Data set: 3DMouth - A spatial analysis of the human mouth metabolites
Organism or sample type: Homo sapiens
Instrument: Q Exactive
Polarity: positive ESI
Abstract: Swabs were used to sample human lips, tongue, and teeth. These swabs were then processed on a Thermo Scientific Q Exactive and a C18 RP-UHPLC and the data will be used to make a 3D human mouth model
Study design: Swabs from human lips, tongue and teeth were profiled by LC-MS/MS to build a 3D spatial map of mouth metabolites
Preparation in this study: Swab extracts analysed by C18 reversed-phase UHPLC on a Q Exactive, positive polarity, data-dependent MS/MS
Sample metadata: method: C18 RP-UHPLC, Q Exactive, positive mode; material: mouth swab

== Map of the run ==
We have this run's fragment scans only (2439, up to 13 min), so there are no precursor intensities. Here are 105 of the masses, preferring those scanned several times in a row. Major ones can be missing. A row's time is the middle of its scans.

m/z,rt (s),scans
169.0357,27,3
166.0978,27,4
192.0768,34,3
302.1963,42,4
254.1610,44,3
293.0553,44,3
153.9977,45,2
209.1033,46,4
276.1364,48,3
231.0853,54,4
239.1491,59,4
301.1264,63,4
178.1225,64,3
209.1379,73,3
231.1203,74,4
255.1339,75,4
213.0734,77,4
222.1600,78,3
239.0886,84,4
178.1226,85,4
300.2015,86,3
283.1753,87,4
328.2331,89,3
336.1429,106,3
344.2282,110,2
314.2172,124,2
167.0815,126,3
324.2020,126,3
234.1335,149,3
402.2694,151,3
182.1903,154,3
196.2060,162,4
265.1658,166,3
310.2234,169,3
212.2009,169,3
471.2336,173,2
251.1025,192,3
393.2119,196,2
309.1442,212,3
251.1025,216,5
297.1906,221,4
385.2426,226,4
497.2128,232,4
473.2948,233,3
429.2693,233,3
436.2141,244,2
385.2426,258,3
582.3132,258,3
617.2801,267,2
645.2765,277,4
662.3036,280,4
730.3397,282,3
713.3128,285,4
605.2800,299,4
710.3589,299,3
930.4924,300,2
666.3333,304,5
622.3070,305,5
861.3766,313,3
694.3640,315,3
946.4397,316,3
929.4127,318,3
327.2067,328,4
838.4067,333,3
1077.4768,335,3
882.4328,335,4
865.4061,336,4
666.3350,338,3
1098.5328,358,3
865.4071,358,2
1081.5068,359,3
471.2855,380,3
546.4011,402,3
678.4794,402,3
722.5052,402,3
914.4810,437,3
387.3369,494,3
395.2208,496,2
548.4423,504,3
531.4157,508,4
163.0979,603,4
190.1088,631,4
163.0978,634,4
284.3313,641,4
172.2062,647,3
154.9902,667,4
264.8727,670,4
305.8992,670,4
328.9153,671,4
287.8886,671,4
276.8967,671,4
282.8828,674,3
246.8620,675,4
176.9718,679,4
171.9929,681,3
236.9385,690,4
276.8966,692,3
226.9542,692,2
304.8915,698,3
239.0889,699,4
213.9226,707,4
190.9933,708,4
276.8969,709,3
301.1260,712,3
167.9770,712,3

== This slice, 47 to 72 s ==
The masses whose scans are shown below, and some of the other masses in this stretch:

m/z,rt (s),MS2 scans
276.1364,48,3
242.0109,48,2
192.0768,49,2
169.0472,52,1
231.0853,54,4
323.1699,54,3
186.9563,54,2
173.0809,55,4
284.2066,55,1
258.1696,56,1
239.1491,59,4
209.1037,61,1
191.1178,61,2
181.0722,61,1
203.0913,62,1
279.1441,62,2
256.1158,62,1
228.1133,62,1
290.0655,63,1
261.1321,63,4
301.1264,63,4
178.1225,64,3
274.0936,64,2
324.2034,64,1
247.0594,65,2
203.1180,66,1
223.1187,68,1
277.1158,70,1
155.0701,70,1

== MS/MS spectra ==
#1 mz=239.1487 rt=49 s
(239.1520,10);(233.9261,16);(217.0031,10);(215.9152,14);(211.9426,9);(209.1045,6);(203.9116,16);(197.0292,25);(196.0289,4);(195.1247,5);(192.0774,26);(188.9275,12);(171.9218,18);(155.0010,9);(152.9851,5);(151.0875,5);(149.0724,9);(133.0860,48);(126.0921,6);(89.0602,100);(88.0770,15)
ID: Tentatively pentaethylene glycol, OCCOCCOCCOCCOCCO or a related isomer (C10H22O6, [M+H]+).

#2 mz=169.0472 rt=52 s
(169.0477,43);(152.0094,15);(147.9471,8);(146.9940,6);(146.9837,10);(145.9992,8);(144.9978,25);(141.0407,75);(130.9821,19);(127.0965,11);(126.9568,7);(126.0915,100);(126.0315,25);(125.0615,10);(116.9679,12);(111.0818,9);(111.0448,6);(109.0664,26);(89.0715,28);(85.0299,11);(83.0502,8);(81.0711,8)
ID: Tentative composition C6H10NaO4+. This scan alone may not settle the call.

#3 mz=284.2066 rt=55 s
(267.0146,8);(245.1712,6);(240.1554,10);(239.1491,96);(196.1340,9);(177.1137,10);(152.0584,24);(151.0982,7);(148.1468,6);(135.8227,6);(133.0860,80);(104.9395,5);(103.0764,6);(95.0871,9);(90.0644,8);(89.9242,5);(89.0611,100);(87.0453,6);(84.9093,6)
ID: [M+NH4]+ of C12H26O6; best candidate, uncertain: 3,6,9,12,15-Pentaoxaheptadecan-1-ol, CCOCCOCCOCCOCCOCCO.
Ranked candidates for C12H26O6 [M+NH4]+:
3,6,9,12,15-Pentaoxaheptadecan-1-ol, CCOCCOCCOCCOCCOCCO (0.53)
something else (0.47)
Peak formulas, by exact mass:
87.0453 C4H7O2+
89.0611 C4H9O2+
95.0871 C7H11+
103.0764 C5H11O2+
151.0982 C6H15O4+
196.1340 C11H18NO2+
239.1491 C10H23O6+ loss of C2H7N

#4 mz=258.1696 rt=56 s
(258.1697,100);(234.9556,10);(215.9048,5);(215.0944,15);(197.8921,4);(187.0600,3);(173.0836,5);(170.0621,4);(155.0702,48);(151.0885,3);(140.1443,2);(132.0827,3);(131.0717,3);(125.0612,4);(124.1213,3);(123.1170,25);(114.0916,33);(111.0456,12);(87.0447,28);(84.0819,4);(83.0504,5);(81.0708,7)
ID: Tentative composition C13H24NO4+. This scan alone may not settle the call.
Ranked candidates for C13H23NO4 [M+H]+:
4-oxo-4-(2,2,6,6-tetramethylpiperidin-4-yl)oxybutanoic acid, CC1(C)CC(OC(=O)CCC(=O)O)CC(C)(C)N1 (0.11)
something else (0.89)
Peak formulas, by exact mass:
81.0708 C6H9+
83.0504 C5H7O+
84.0819 C5H10N+
87.0447 C4H7O2+
111.0456 C6H7O2+
114.0916 C6H12NO+
123.1170 C9H15+
125.0612 C7H9O2+
131.0717 C6H11O3+
132.0827 C9H10N+
140.1443 C9H18N+
258.1697 precursor

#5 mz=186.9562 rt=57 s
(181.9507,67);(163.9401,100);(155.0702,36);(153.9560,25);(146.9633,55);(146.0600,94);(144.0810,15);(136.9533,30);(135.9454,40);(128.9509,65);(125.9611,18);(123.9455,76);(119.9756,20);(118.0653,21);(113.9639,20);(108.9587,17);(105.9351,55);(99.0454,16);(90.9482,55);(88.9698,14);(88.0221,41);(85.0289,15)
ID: Reads as inorganic or metal-containing ion.

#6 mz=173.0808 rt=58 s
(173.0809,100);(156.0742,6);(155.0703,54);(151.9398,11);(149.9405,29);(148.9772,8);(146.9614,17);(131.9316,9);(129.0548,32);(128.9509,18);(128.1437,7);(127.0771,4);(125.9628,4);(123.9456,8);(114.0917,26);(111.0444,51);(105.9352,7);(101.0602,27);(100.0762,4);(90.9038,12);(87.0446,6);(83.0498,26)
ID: Tentative composition C8H13O4+. Possibly formed in the source.
Peak formulas, by exact mass:
83.0498 C5H7O+ loss of C3H6O3
87.0446 C4H7O2+ loss of C4H6O2
101.0602 C5H9O2+ loss of C3H4O2
111.0444 C6H7O2+ loss of C2H6O2
127.0771 C7H11O2+ loss of CH2O2
129.0548 C6H9O3+ loss of C2H4O

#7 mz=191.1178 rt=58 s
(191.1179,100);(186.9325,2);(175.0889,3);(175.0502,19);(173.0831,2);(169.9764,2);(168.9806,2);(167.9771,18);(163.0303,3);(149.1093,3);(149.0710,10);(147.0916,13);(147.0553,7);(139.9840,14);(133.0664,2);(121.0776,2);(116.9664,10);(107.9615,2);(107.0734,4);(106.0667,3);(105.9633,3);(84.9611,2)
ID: Tentative composition C11H15N2O+. This scan alone may not settle the call.

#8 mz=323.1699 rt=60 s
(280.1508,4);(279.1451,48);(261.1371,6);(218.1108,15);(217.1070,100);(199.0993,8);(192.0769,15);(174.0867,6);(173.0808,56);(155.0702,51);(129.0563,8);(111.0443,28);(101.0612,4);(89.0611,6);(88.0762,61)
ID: Tentative composition C14H27O8+.
Peak formulas, by exact mass:
89.0611 C4H9O2+
101.0612 C5H9O2+
111.0443 C6H7O2+
129.0563 C6H9O3+
261.1371 C12H21O6+ loss of C2H6O2
279.1451 C12H23O7+ loss of C2H4O

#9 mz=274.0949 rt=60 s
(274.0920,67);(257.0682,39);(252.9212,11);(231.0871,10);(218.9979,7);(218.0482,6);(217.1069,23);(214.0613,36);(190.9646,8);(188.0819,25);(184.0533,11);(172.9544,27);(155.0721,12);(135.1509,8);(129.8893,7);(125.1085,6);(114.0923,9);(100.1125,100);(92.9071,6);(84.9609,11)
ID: Tentative composition C10H13N5NaO3+. This ion alone may not settle the call.

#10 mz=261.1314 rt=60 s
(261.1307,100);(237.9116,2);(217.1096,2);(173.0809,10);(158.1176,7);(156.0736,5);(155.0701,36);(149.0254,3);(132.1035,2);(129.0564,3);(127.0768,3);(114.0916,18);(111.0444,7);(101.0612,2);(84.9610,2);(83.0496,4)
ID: Likely pentaethylene glycol, OCCOCCOCCOCCOCCO (C10H22O6, [M+Na]+). Likely class: Organooxygen compounds. This ion alone may not settle the call.
Peak formulas, by exact mass:
83.0496 C5H7O+
101.0612 C5H9O2+
111.0444 C6H7O2+
127.0768 C7H11O2+
129.0564 C6H9O3+
261.1307 precursor

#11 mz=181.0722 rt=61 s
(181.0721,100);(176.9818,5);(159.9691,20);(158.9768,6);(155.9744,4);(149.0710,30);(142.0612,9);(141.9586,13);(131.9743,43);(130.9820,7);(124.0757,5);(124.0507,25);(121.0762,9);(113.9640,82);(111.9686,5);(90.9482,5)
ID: The ion is C7H9N4O2+. Much of the strong signal is not assigned to this ion.

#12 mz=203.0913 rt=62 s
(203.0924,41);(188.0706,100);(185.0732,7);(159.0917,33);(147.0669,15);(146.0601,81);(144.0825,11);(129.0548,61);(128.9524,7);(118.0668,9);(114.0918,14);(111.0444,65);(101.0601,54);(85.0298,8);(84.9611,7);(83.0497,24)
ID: Tentative composition C9H15O5+.
Peak formulas, by exact mass:
83.0497 C5H7O+
85.0298 C4H5O2+
101.0601 C5H9O2+
111.0444 C6H7O2+ loss of C3H8O3
129.0548 C6H9O3+ loss of C3H6O2
147.0669 C6H11O4+ loss of C3H4O
203.0924 precursor

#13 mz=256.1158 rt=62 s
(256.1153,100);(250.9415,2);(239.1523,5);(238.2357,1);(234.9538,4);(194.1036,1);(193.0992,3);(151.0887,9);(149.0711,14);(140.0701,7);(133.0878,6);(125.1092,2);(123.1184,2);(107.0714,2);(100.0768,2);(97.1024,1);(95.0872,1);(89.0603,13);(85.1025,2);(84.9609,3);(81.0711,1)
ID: The ion is C10H19NNaO5+. This scan alone may not settle the call.

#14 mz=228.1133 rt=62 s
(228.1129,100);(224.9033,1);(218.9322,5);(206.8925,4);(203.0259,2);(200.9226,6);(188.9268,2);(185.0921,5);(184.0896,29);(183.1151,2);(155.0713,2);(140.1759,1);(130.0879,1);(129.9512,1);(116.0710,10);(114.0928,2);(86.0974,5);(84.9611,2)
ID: Tentative composition C13H14N3O+.

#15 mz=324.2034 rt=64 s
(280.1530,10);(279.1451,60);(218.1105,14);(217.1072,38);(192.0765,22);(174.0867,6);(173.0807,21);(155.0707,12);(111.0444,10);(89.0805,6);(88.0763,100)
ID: Precursor loses C2H7N to 279.1451. By mass alone: 88.0763 C4H10NO+. Tentative formulas, best first: C14H30NO7+ 0.34. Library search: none.

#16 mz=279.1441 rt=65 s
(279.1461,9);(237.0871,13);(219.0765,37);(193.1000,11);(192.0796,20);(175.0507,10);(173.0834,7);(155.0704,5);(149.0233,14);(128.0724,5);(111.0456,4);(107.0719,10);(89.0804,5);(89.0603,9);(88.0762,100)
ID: C13H19N4O3+; most likely C13H18N4O3 as [M+H]+. No structure assigned.
Peak formulas, by exact mass:
88.0762 C4H10NO+
107.0719 C4H11O3+
111.0456 C6H7O2+
128.0724 C6H10NO2+
149.0233 C8H5O3+
175.0507 C9H7N2O2+
193.1000 C10H13N2O2+ loss of C3H6N2O
219.0765 C11H11N2O3+ loss of C2H8N2
279.1461 precursor

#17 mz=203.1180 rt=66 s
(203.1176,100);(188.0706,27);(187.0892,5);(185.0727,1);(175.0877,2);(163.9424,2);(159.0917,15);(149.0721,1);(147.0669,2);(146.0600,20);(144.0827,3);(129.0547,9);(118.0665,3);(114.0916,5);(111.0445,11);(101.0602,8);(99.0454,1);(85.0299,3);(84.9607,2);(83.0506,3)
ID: The ion is C12H15N2O+. This scan alone may not settle the call.

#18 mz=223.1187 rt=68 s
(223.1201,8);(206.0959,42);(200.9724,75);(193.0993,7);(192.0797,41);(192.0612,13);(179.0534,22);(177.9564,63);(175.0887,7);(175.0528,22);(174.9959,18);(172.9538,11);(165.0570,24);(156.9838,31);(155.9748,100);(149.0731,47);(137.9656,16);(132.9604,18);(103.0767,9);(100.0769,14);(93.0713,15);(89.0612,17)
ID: The ion is C9H19O6+. This scan alone may not settle the call. Much of the strong signal is not assigned to this ion.

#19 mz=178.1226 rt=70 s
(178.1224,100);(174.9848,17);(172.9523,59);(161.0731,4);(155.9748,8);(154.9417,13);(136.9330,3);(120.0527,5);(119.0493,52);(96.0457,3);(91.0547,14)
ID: Tentative composition C11H16NO+.

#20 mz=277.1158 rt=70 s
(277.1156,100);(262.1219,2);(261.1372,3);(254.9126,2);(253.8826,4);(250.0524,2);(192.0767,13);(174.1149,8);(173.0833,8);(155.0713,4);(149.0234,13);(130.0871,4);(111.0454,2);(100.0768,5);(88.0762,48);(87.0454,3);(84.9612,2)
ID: By mass alone: 88.0762 C4H10NO+, 87.0454 C4H7O2+. Tentative formulas, best first: C9H17N4O6+ 0.14. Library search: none.

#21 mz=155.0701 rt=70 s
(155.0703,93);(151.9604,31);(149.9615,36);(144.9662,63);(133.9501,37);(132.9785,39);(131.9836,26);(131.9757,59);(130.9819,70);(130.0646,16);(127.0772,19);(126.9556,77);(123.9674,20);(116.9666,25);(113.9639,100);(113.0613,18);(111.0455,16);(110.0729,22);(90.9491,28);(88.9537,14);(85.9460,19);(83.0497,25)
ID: Tentative composition C8H11O3+. This scan alone may not settle the call. Much of the strong signal is not assigned to this ion.

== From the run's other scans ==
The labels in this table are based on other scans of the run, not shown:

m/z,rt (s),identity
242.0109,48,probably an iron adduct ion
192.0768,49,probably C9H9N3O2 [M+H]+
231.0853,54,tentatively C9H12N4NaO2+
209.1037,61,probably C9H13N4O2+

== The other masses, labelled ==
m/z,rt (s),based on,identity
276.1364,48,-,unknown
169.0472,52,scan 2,tentatively C6H10NaO4+
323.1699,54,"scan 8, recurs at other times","tentatively C14H27O8+ (perhaps background, or a peak's tail)"
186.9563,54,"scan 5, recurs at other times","probably an inorganic or metal-containing ion (perhaps background, or a peak's tail)"
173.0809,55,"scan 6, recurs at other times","tentatively C8H13O4+ (perhaps background, or a peak's tail)"
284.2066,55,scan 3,"tentatively 3,6,9,12,15-Pentaoxaheptadecan-1-ol, C12H26O6 [M+NH4]+, usually a lab contaminant"
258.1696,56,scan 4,tentatively C13H24NO4+
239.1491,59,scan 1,"tentatively pentaethylene glycol or an isomer, C10H22O6 [M+H]+, usually a lab contaminant"
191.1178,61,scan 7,tentatively C11H15N2O+
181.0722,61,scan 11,probably C7H9N4O2+ (the spectrum may be mixed)
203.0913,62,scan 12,tentatively C9H15O5+
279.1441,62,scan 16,probably C13H18N4O3 [M+H]+
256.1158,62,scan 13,probably C10H19NNaO5+
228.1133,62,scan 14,tentatively C13H14N3O+
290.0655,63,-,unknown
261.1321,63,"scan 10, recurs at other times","likely pentaethylene glycol, C10H22O6 [M+Na]+, usually a lab contaminant (perhaps background, or a peak's tail)"
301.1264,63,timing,probably [M+Na]+ of the molecule that gives 279.1441 (C13H18N4O3)
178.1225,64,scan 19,tentatively C11H16NO+
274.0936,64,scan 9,tentatively C10H13N5NaO3+
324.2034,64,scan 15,unknown
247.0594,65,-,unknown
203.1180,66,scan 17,probably C12H15N2O+
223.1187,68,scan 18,probably C9H19O6+ (the spectrum may be mixed)
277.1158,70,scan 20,unknown
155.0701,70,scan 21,tentatively C8H11O3+ (the spectrum may be mixed)

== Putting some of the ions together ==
- At 62 s, 2 masses probably come from one molecule, C13H18N4O3: 279.1441 [M+H]+ and 301.1264 [M+Na]+.